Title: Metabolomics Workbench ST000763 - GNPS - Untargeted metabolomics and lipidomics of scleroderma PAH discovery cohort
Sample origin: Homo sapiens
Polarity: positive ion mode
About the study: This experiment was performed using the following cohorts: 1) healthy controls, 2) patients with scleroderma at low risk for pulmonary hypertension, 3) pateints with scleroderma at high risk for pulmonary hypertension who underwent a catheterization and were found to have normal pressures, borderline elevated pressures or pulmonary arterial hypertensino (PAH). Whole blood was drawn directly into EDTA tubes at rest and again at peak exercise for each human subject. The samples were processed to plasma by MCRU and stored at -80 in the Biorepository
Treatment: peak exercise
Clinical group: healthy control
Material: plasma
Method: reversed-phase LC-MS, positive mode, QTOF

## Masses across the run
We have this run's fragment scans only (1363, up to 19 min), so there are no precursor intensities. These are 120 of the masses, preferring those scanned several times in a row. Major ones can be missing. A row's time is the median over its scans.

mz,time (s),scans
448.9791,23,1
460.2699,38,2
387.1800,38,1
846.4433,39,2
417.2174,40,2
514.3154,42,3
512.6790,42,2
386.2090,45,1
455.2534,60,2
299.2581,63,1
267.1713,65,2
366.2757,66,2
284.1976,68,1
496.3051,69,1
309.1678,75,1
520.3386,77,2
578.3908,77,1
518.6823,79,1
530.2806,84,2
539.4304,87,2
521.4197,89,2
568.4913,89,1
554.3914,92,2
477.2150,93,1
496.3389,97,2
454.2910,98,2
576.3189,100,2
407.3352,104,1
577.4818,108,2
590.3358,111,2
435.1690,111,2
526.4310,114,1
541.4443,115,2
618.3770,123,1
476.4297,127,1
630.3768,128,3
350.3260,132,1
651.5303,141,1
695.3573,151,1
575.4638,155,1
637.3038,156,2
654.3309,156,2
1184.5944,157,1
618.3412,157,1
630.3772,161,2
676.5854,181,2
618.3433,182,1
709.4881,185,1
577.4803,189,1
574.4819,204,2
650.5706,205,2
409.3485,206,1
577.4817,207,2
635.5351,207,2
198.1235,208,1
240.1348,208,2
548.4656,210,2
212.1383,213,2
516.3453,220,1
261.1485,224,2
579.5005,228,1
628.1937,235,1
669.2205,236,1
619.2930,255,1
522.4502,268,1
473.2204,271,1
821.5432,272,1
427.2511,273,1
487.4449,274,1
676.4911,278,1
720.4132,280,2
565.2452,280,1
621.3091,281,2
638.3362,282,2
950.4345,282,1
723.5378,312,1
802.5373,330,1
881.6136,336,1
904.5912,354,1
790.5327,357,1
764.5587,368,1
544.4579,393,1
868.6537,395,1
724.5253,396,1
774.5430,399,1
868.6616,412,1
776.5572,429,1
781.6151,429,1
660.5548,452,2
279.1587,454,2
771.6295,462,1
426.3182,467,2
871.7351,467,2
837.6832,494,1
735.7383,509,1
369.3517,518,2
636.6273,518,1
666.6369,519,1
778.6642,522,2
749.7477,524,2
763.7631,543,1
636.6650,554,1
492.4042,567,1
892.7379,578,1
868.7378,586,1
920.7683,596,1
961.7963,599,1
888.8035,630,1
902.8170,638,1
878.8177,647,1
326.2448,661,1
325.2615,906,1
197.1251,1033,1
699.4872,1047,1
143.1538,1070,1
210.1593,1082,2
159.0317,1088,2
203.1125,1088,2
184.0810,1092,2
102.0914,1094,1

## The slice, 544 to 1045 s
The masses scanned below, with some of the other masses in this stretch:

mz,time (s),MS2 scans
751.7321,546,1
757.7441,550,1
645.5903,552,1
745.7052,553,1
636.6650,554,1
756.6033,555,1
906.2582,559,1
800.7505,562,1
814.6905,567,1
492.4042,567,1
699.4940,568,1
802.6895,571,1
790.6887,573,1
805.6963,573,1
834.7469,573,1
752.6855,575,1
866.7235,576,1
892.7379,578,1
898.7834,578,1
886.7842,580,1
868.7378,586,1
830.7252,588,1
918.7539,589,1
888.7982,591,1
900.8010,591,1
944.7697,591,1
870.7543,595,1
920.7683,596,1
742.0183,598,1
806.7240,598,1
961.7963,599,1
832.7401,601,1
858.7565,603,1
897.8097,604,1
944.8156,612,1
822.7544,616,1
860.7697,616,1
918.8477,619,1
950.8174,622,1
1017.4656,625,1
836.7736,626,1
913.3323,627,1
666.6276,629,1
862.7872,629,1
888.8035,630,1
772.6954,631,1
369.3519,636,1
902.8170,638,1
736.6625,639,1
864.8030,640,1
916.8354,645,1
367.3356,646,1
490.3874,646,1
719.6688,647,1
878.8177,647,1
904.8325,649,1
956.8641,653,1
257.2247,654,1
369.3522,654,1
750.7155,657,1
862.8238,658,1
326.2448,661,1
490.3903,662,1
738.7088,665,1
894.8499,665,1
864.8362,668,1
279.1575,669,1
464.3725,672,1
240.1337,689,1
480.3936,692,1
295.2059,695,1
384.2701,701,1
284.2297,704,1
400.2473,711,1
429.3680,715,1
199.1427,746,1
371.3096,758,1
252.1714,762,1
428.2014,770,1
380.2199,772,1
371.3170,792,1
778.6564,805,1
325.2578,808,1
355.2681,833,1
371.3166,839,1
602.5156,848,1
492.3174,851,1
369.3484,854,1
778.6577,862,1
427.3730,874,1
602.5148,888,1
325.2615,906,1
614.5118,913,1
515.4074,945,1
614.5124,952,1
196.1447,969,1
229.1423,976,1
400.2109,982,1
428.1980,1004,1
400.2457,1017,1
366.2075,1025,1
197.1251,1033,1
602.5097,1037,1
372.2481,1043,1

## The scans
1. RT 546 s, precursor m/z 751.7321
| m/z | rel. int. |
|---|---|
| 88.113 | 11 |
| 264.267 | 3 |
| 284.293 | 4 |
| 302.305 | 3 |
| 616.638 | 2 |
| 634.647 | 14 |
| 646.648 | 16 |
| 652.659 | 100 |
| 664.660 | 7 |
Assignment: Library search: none. Candidate ion formulas, none certain: C47H95N2O4+ 0.09. By mass alone: 88.113 C5H14N+.

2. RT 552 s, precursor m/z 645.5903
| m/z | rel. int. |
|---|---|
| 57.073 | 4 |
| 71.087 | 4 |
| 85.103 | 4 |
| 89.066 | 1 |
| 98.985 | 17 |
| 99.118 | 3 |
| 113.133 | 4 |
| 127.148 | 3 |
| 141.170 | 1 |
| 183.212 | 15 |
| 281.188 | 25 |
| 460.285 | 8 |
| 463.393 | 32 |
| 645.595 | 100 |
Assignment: C39H82O4P+; most likely C39H81O4P as [M+H]+. No structure assigned.
Possible structures for C39H81O4P [M+H]+ (probability): tritridecyl phosphate, CCCCCCCCCCCCCOP(=O)(OCCCCCCCCCCCCC)OCCCCCCCCCCCCC: 0.13 | tris(11-methyldodecyl) phosphate, CC(C)CCCCCCCCCCOP(=O)(OCCCCCCCCCCC(C)C)OCCCCCCCCCCC(C)C: 0.11 | tris(10,10-dimethylundecyl) phosphate, CC(C)(C)CCCCCCCCCOP(=O)(OCCCCCCCCCC(C)(C)C)OCCCCCCCCCC(C)(C)C: 0.11 | tris(2,3,3-trimethyldecan-2-yl) phosphate, CCCCCCCC(C)(C)C(C)(C)OP(=O)(OC(C)(C)C(C)(C)CCCCCCC)OC(C)(C)C(C)(C)CCCCCCC: 0.04 | other: 0.61
Peak assignments: 98.985: H4O4P+ | 99.118: C7H15+ | 113.133: C8H17+ | 127.148: C9H19+ | 183.212: C13H27+ | 281.188: C13H30O4P+ | 463.393: C26H56O4P+ (loss of C13H26) | 645.595: C39H82O4P+ precursor

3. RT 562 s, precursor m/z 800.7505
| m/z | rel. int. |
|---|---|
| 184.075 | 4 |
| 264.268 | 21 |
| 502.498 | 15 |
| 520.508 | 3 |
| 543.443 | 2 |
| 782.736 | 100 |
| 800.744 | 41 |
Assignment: C52H98NO4+; most likely C52H97NO4 as [M+H]+. No structure assigned.
Possible structures for C52H97NO4 [M+H]+ (probability): CCCCCC=CCC=CCCCCCCCC(=O)OCC(NC(=O)CCCCCCCCCCCCCCC)C(O)C=CCCCCCCCCCCCCC (in silico): 0.18 | other: 0.82
Peak assignments: 264.268: C18H34N+ | 502.498: C34H64NO+ | 782.736: C52H96NO3+ (loss of H2O) | 800.744: C52H98NO4+ precursor

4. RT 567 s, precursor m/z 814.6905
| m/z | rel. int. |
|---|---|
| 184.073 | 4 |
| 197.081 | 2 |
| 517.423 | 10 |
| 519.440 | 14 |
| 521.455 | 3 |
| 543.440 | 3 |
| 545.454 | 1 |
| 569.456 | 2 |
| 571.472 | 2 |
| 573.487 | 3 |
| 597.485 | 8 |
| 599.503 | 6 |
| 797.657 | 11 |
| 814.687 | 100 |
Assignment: Composition C51H92NO6+; not identified further.
Peak assignments: 197.081: C10H13O4+ | 517.423: C33H57O4+ | 519.440: C33H59O4+ | 521.455: C33H61O4+ | 543.440: C35H59O4+ | 545.454: C35H61O4+ | 569.456: C37H61O4+ | 571.472: C37H63O4+ | 573.487: C37H65O4+ | 597.485: C39H65O4+ | 599.503: C39H67O4+ | 814.687: C51H92NO6+ precursor

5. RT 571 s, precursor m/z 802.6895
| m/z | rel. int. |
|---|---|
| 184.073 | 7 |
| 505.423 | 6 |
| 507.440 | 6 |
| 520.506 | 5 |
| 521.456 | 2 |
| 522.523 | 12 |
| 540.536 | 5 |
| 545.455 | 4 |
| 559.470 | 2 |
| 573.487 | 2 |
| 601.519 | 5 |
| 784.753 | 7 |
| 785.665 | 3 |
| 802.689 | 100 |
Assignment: Level 4: C50H92NO6+.
Peak assignments: 505.423: C32H57O4+ | 507.440: C32H59O4+ | 520.506: C34H66NO2+ | 521.456: C33H61O4+ | 522.523: C34H68NO2+ | 540.536: C34H70NO3+ | 545.455: C35H61O4+ | 559.470: C36H63O4+ | 573.487: C37H65O4+ | 601.519: C39H69O4+ | 785.665: C50H89O6+ (loss of NH3) | 802.689: C50H92NO6+ precursor

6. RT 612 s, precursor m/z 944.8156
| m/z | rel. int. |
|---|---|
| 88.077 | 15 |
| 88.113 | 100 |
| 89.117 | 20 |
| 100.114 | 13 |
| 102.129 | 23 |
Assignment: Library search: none. No formula scored well. By mass alone: 102.129 C6H16N+, 88.113 C5H14N+, 88.077 C4H10NO+.

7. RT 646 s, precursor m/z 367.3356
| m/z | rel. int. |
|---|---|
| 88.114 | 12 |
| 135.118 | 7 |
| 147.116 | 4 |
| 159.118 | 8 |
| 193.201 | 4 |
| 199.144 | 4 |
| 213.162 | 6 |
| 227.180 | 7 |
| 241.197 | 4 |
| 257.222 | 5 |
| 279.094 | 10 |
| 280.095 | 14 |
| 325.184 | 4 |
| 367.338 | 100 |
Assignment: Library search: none. No formula scored well. By mass alone: 159.118 C12H15+, 135.118 C10H15+.

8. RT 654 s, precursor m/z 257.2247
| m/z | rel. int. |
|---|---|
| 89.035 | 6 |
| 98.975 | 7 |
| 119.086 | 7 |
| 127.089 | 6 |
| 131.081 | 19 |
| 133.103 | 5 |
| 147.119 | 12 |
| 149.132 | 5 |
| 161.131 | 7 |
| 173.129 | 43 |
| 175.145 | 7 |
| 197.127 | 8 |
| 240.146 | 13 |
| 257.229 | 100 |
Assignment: Tentative composition C19H29+. This scan alone may not settle the call.

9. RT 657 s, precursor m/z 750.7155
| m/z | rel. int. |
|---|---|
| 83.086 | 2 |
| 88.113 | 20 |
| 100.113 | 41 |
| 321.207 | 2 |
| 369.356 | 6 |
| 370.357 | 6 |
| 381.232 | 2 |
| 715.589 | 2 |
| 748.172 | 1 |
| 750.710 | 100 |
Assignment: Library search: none. No formula scored well. By mass alone: 100.113 C6H14N+, 88.113 C5H14N+, 83.086 C6H11+.

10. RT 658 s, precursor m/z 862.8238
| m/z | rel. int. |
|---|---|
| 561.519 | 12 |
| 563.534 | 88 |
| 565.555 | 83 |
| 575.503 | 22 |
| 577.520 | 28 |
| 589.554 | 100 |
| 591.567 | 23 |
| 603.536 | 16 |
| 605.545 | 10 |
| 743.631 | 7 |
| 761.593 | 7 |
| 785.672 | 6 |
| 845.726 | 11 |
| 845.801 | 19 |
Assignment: Tentative composition C55H108NO5+.
Peak assignments: 565.555: C37H73O3+ | 577.520: C37H69O4+ | 589.554: C39H73O3+ | 591.567: C39H75O3+ | 845.801: C55H105O5+ (loss of NH3)

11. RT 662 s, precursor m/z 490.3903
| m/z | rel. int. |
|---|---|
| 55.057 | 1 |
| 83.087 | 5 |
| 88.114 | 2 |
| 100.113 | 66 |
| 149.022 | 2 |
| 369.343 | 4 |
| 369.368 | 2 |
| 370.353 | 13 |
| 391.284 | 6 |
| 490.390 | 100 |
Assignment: C30H52NO4+; most likely C30H51NO4 as [M+H]+. No structure assigned. Class: Steroids and steroid derivatives. This scan alone may not settle the call.
Peak assignments: 100.113: C6H14N+ | 391.284: C24H39O4+ (loss of C6H13N) | 490.390: C30H52NO4+ precursor

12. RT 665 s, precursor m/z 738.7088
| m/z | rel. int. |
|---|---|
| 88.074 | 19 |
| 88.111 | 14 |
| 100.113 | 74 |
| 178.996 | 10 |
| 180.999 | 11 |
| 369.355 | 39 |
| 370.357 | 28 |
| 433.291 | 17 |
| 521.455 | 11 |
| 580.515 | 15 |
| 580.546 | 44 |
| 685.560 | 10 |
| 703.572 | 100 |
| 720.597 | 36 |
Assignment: Tentative composition C50H92NO2+. This scan alone may not settle the call.

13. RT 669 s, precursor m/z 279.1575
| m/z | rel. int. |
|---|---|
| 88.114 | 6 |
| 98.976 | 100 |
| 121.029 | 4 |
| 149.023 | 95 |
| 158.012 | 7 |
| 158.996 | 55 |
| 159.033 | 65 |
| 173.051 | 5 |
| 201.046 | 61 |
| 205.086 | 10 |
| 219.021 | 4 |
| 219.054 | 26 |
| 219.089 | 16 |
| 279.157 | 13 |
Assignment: Reads as calcium adduct ion (CaC10H27N2O4+).

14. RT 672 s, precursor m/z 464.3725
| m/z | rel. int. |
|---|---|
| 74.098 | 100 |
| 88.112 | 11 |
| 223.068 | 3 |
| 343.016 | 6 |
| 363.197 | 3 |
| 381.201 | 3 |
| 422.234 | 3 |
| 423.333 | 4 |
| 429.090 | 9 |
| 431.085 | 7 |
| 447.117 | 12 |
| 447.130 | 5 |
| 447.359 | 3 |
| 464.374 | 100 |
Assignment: Composition C28H50NO4+; not identified further. This scan alone may not settle the call.

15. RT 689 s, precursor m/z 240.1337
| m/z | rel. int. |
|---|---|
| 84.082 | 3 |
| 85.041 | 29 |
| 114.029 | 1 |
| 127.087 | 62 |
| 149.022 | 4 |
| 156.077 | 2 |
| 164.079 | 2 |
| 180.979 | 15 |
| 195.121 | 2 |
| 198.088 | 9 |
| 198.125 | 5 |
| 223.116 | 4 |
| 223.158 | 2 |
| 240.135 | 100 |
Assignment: Tentative composition C11H18N3O3+.
Peak assignments: 85.041: C3H5N2O+ (loss of C8H13NO2) | 127.087: C6H11N2O+ (loss of C5H7NO2) | 198.088: C8H12N3O3+ (loss of C3H6) | 240.135: C11H18N3O3+ precursor

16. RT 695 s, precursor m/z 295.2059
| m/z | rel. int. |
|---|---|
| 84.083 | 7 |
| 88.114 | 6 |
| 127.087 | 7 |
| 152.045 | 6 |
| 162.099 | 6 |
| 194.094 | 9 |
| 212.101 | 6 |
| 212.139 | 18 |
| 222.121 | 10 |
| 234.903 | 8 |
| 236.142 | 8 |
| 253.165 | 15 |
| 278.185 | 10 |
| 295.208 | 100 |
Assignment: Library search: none. No formula scored well.

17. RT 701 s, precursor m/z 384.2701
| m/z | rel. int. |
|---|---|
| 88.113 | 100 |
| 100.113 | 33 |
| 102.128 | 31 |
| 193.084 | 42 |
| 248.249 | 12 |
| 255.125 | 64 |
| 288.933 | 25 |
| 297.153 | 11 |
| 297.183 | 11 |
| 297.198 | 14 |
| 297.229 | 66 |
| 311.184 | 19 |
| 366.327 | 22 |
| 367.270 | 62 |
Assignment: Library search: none. No formula scored well. By mass alone: 102.128 C6H16N+, 100.113 C6H14N+, 88.113 C5H14N+.

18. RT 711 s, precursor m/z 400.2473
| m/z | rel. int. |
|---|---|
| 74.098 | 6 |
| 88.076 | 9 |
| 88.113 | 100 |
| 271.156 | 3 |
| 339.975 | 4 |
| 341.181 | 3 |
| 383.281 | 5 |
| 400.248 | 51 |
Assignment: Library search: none. Candidate ion formulas, none certain: C24H34NO4+ 0.43. By mass alone: 88.113 C5H14N+, 88.076 C4H10NO+.

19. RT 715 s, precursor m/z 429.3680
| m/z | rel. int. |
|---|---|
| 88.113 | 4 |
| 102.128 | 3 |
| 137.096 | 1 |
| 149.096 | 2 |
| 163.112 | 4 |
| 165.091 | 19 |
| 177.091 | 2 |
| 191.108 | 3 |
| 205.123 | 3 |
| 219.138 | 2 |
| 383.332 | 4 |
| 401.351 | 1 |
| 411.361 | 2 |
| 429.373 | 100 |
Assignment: Ion C24H49N2O4+; neutral C24H48N2O4, RDBE 2; structure open.
Peak assignments: 88.113: C5H14N+ | 102.128: C6H16N+ | 137.096: C9H13O+ | 149.096: C10H13O+ | 163.112: C11H15O+ | 165.091: C10H13O2+ | 177.091: C11H13O2+ | 191.108: C12H15O2+ | 205.123: C13H17O2+ | 219.138: C14H19O2+ | 411.361: C24H47N2O3+ (loss of H2O) | 429.373: C24H49N2O4+ precursor

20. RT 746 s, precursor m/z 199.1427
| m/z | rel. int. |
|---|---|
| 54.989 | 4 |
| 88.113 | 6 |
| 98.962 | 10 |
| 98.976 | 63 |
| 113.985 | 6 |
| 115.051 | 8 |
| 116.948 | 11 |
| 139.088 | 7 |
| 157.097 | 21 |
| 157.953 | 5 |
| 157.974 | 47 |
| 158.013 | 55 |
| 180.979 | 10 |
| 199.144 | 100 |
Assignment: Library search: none. No formula scored well. Mass differences fit C3H6 to 157.097. By mass alone: 139.088 C7H11N2O+, 88.113 C5H14N+.

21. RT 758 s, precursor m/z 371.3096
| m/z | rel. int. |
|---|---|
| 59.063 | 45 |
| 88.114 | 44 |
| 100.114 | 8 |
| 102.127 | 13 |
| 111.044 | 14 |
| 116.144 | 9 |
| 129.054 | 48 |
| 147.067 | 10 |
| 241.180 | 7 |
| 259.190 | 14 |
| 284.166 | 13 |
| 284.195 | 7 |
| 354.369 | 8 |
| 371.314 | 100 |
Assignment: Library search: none. No formula scored well. By mass alone: 116.144 C7H18N+, 102.127 C6H16N+.

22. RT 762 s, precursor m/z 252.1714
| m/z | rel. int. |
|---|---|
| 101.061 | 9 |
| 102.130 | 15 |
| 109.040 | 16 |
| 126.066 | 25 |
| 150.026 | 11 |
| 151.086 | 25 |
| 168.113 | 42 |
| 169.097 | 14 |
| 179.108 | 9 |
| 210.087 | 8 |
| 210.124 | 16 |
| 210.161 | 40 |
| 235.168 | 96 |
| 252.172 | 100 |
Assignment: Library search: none. Candidate ion formulas, none certain: C13H22N3O2+ 0.08. Mass differences fit C2H2O to 210.161, C3H6 to 210.124.

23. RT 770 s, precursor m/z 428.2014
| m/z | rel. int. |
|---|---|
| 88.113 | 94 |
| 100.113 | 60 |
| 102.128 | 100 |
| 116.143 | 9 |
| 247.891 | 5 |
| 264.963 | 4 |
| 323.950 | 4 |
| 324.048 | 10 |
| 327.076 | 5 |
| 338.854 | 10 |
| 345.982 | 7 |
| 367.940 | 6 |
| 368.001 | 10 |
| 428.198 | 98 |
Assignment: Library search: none. Candidate ion formulas, none certain: C31H26NO+ 0.20. By mass alone: 116.143 C7H18N+, 102.128 C6H16N+, 100.113 C6H14N+, 88.113 C5H14N+.

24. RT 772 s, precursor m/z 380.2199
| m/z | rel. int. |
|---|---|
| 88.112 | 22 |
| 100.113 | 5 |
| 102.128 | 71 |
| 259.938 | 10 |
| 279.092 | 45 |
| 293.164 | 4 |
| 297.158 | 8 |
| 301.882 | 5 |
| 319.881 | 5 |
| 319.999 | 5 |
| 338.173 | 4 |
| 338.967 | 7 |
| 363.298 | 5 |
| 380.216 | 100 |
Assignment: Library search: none. No formula scored well. By mass alone: 102.128 C6H16N+, 100.113 C6H14N+, 88.112 C5H14N+.

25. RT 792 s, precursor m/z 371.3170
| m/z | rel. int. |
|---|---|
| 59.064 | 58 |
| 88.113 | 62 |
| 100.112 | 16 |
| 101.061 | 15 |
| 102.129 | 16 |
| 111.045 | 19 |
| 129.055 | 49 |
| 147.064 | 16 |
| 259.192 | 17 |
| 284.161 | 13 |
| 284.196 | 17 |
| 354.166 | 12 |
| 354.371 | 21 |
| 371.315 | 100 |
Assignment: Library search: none. No formula scored well. By mass alone: 111.045 C6H7O2+, 102.129 C6H16N+, 100.112 C6H14N+, 88.113 C5H14N+.

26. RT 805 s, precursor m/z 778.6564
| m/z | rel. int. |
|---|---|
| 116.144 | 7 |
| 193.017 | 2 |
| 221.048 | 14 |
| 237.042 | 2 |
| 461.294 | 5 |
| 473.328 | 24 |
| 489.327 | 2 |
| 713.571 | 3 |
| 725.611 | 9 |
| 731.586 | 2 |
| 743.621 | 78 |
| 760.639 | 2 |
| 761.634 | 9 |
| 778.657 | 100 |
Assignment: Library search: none. No formula scored well. Mass differences fit NH3 to 761.634, H2O + NH3 to 743.621. By mass alone: 116.144 C7H18N+.

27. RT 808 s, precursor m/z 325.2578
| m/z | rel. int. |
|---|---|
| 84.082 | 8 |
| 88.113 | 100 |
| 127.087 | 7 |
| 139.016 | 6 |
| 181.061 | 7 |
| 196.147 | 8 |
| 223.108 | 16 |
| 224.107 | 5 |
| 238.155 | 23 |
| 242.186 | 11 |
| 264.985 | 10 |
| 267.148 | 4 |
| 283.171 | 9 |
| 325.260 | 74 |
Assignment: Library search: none. No formula scored well. By mass alone: 88.113 C5H14N+, 84.082 C5H10N+.

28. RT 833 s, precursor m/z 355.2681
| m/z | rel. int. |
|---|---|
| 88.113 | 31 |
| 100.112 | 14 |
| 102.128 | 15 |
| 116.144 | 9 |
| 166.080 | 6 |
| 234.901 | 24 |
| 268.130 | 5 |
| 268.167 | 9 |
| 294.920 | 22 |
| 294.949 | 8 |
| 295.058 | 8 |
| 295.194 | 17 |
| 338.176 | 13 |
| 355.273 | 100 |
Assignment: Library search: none. No formula scored well. By mass alone: 116.144 C7H18N+, 102.128 C6H16N+, 100.112 C6H14N+, 88.113 C5H14N+.

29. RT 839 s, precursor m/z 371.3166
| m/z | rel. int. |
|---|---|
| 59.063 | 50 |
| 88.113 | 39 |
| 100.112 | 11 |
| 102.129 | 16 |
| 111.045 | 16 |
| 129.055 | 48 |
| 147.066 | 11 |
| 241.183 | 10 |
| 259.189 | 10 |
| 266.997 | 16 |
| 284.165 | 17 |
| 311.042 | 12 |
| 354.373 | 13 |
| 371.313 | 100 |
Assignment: Composition C22H43O4+; not identified further. This scan alone may not settle the call.

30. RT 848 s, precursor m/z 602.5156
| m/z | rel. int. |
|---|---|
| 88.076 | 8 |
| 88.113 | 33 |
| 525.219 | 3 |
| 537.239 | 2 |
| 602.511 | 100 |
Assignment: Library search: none. Candidate ion formulas, none certain: C38H68NO4+ 0.56. By mass alone: 88.113 C5H14N+, 88.076 C4H10NO+.

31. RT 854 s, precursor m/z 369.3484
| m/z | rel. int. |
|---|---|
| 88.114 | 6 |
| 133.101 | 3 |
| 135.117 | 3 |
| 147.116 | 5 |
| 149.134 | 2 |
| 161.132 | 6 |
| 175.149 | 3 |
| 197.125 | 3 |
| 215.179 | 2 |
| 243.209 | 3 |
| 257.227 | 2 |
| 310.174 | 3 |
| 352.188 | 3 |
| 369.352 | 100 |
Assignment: Tentative composition C27H45+.
Peak assignments: 133.101: C10H13+ | 135.117: C10H15+ | 147.116: C11H15+ | 161.132: C12H17+ | 175.149: C13H19+ (loss of C14H26) | 215.179: C16H23+ (loss of C11H22) | 243.209: C18H27+ (loss of C9H18) | 257.227: C19H29+ (loss of C8H16) | 369.352: C27H45+ precursor

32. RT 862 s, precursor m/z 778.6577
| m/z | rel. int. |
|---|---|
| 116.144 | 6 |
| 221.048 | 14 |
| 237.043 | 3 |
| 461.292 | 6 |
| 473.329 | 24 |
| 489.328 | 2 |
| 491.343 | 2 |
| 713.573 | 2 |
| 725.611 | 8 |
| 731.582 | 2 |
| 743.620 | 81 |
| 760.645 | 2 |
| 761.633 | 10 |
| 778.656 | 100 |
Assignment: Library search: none. No formula scored well. Mass differences fit NH3 to 761.633, H2O + NH3 to 743.620. By mass alone: 116.144 C7H18N+.

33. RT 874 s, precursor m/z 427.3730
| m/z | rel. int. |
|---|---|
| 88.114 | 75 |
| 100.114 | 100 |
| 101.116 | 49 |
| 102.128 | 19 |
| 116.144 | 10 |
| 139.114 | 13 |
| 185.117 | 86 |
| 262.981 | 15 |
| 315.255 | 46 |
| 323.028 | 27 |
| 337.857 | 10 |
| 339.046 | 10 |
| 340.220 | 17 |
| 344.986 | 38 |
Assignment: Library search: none. No formula scored well. By mass alone: 116.144 C7H18N+, 102.128 C6H16N+.

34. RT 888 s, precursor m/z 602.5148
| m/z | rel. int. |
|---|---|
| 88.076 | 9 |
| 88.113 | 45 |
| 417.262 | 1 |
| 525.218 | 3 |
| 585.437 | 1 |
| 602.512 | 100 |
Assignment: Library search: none. Candidate ion formulas, none certain: C38H68NO4+ 0.69. By mass alone: 88.113 C5H14N+, 88.076 C4H10NO+.

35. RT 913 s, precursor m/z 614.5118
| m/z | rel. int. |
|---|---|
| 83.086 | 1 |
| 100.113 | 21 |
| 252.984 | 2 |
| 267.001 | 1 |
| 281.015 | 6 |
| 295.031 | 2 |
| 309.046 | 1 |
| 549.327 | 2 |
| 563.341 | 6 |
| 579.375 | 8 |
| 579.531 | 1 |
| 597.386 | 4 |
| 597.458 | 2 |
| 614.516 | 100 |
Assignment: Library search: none. No formula scored well. By mass alone: 100.113 C6H14N+, 83.086 C6H11+.

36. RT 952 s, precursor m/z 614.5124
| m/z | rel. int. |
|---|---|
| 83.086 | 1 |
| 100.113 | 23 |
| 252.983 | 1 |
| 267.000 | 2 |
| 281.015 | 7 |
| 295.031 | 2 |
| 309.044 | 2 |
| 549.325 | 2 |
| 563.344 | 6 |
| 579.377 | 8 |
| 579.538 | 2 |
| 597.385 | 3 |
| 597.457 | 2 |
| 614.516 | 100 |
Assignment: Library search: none. No formula scored well. By mass alone: 100.113 C6H14N+, 83.086 C6H11+.

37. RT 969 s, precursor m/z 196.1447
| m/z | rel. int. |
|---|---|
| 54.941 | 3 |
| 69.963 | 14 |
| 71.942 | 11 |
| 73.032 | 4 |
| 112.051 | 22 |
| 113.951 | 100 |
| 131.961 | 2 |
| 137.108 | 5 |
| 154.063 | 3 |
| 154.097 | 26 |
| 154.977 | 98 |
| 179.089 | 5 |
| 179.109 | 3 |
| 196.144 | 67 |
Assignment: Tentative composition C10H18N3O+. This ion alone may not settle the call. Some main peaks are unassigned, so the spectrum may be mixed.

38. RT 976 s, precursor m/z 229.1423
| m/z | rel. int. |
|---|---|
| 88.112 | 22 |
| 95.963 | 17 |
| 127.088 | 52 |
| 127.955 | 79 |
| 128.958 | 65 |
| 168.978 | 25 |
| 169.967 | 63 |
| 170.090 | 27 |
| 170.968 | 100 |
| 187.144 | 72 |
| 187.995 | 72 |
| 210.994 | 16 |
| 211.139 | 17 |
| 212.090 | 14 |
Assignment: Tentative composition C12H21O4+. The call may need more than this one scan. Some main peaks are unassigned, so the spectrum may be mixed.

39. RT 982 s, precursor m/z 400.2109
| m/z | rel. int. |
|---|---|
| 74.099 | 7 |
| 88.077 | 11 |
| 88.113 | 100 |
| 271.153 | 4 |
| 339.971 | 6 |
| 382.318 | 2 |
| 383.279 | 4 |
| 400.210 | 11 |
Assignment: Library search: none. Candidate ion formulas, none certain: C23H30NO5+ 0.53. The first would be C23H29NO5 as [M+H]+. Under C23H30NO5+: fragments: 88.113 C5H14N+, 88.077 C4H10NO+.

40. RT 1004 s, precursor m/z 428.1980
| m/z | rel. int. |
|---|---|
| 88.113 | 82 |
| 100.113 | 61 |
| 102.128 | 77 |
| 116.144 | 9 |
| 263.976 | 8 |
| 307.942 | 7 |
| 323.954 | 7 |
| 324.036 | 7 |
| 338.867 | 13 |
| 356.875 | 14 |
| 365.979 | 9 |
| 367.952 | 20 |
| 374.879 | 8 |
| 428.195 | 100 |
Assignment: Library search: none. Candidate ion formulas, none certain: C24H31NO4P+ 0.16. By mass alone: 116.144 C7H18N+, 102.128 C6H16N+, 100.113 C6H14N+, 88.113 C5H14N+.

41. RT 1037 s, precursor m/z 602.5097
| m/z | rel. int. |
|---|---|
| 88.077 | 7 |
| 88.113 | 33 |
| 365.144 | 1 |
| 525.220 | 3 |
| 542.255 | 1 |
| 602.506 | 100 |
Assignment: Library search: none. Candidate ion formulas, none certain: C38H68NO4+ 0.17. By mass alone: 88.113 C5H14N+, 88.077 C4H10NO+.

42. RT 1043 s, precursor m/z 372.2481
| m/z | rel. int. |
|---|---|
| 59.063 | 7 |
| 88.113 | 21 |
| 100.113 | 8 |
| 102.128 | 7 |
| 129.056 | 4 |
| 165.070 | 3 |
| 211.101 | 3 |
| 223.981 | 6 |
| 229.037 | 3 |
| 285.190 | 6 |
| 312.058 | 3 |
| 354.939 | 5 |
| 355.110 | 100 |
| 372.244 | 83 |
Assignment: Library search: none. No formula scored well. By mass alone: 102.128 C6H16N+, 100.113 C6H14N+, 88.113 C5H14N+.

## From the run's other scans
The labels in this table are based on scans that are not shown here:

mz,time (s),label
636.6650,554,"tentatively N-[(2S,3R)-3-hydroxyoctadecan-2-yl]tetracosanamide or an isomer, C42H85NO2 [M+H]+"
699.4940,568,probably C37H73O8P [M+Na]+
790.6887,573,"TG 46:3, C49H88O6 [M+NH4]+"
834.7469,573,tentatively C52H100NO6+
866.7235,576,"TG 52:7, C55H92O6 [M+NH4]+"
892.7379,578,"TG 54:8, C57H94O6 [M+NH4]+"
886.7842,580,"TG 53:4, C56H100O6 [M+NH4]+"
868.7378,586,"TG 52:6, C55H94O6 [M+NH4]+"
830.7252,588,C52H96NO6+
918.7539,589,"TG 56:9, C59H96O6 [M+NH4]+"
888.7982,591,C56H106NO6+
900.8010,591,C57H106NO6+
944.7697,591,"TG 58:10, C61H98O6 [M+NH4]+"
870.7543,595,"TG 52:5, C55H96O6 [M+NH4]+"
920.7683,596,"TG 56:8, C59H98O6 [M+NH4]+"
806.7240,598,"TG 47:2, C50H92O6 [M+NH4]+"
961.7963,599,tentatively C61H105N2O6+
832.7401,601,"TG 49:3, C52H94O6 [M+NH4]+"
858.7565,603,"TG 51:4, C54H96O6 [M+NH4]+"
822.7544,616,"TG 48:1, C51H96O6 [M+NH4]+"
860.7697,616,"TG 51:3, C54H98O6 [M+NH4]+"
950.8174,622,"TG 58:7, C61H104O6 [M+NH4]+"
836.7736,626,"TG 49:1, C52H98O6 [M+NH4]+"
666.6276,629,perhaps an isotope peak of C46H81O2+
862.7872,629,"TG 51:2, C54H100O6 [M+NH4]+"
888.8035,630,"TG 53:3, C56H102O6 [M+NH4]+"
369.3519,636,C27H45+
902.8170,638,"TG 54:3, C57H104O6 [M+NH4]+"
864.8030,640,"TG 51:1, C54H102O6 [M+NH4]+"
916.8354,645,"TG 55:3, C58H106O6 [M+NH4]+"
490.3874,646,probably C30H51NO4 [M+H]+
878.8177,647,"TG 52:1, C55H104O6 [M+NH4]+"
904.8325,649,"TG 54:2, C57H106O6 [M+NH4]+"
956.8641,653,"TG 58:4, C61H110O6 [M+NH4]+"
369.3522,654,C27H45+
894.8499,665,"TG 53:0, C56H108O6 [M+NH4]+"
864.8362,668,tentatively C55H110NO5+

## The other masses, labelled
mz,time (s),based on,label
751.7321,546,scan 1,not assigned
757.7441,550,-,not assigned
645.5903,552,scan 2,probably C39H81O4P [M+H]+
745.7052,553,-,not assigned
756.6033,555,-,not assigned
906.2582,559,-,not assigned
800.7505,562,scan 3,probably C52H97NO4 [M+H]+
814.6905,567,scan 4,C51H92NO6+
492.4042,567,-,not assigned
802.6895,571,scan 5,C50H92NO6+
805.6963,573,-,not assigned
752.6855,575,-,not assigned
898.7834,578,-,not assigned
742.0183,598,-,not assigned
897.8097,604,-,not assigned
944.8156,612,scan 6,not assigned
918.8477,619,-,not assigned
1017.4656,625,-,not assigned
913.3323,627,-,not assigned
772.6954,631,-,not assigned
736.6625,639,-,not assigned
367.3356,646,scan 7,not assigned
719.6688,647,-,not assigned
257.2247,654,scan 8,tentatively C19H29+
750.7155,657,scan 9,not assigned
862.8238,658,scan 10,tentatively C55H108NO5+
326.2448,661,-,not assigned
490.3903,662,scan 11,probably C30H51NO4 [M+H]+
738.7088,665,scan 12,tentatively C50H92NO2+
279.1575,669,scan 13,probably a calcium adduct ion
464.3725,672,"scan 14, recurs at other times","probably C28H50NO4+ (perhaps background, or a peak's tail)"
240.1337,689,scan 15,tentatively C11H18N3O3+
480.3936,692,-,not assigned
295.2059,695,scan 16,not assigned
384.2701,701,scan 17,not assigned
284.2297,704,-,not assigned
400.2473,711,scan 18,not assigned
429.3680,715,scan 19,C24H49N2O4+
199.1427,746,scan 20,not assigned
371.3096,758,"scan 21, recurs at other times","not assigned (perhaps background, or a peak's tail)"
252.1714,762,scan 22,not assigned
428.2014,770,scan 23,not assigned
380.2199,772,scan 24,not assigned
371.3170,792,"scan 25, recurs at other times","not assigned (perhaps background, or a peak's tail)"
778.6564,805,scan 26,not assigned
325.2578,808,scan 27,not assigned
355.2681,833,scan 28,not assigned
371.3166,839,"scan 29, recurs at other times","probably C22H43O4+ (perhaps background, or a peak's tail)"
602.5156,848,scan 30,not assigned
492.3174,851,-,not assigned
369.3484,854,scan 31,tentatively C27H45+
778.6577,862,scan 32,not assigned
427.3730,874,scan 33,not assigned
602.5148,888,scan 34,not assigned
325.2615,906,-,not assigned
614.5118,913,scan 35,not assigned
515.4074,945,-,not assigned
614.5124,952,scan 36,not assigned
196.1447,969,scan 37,tentatively C10H18N3O+ (the spectrum may be mixed)
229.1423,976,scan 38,tentatively C12H21O4+ (the spectrum may be mixed)
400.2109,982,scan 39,not assigned
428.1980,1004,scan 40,not assigned
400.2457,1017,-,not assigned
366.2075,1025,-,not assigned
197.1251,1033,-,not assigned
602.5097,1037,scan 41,not assigned
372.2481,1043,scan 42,not assigned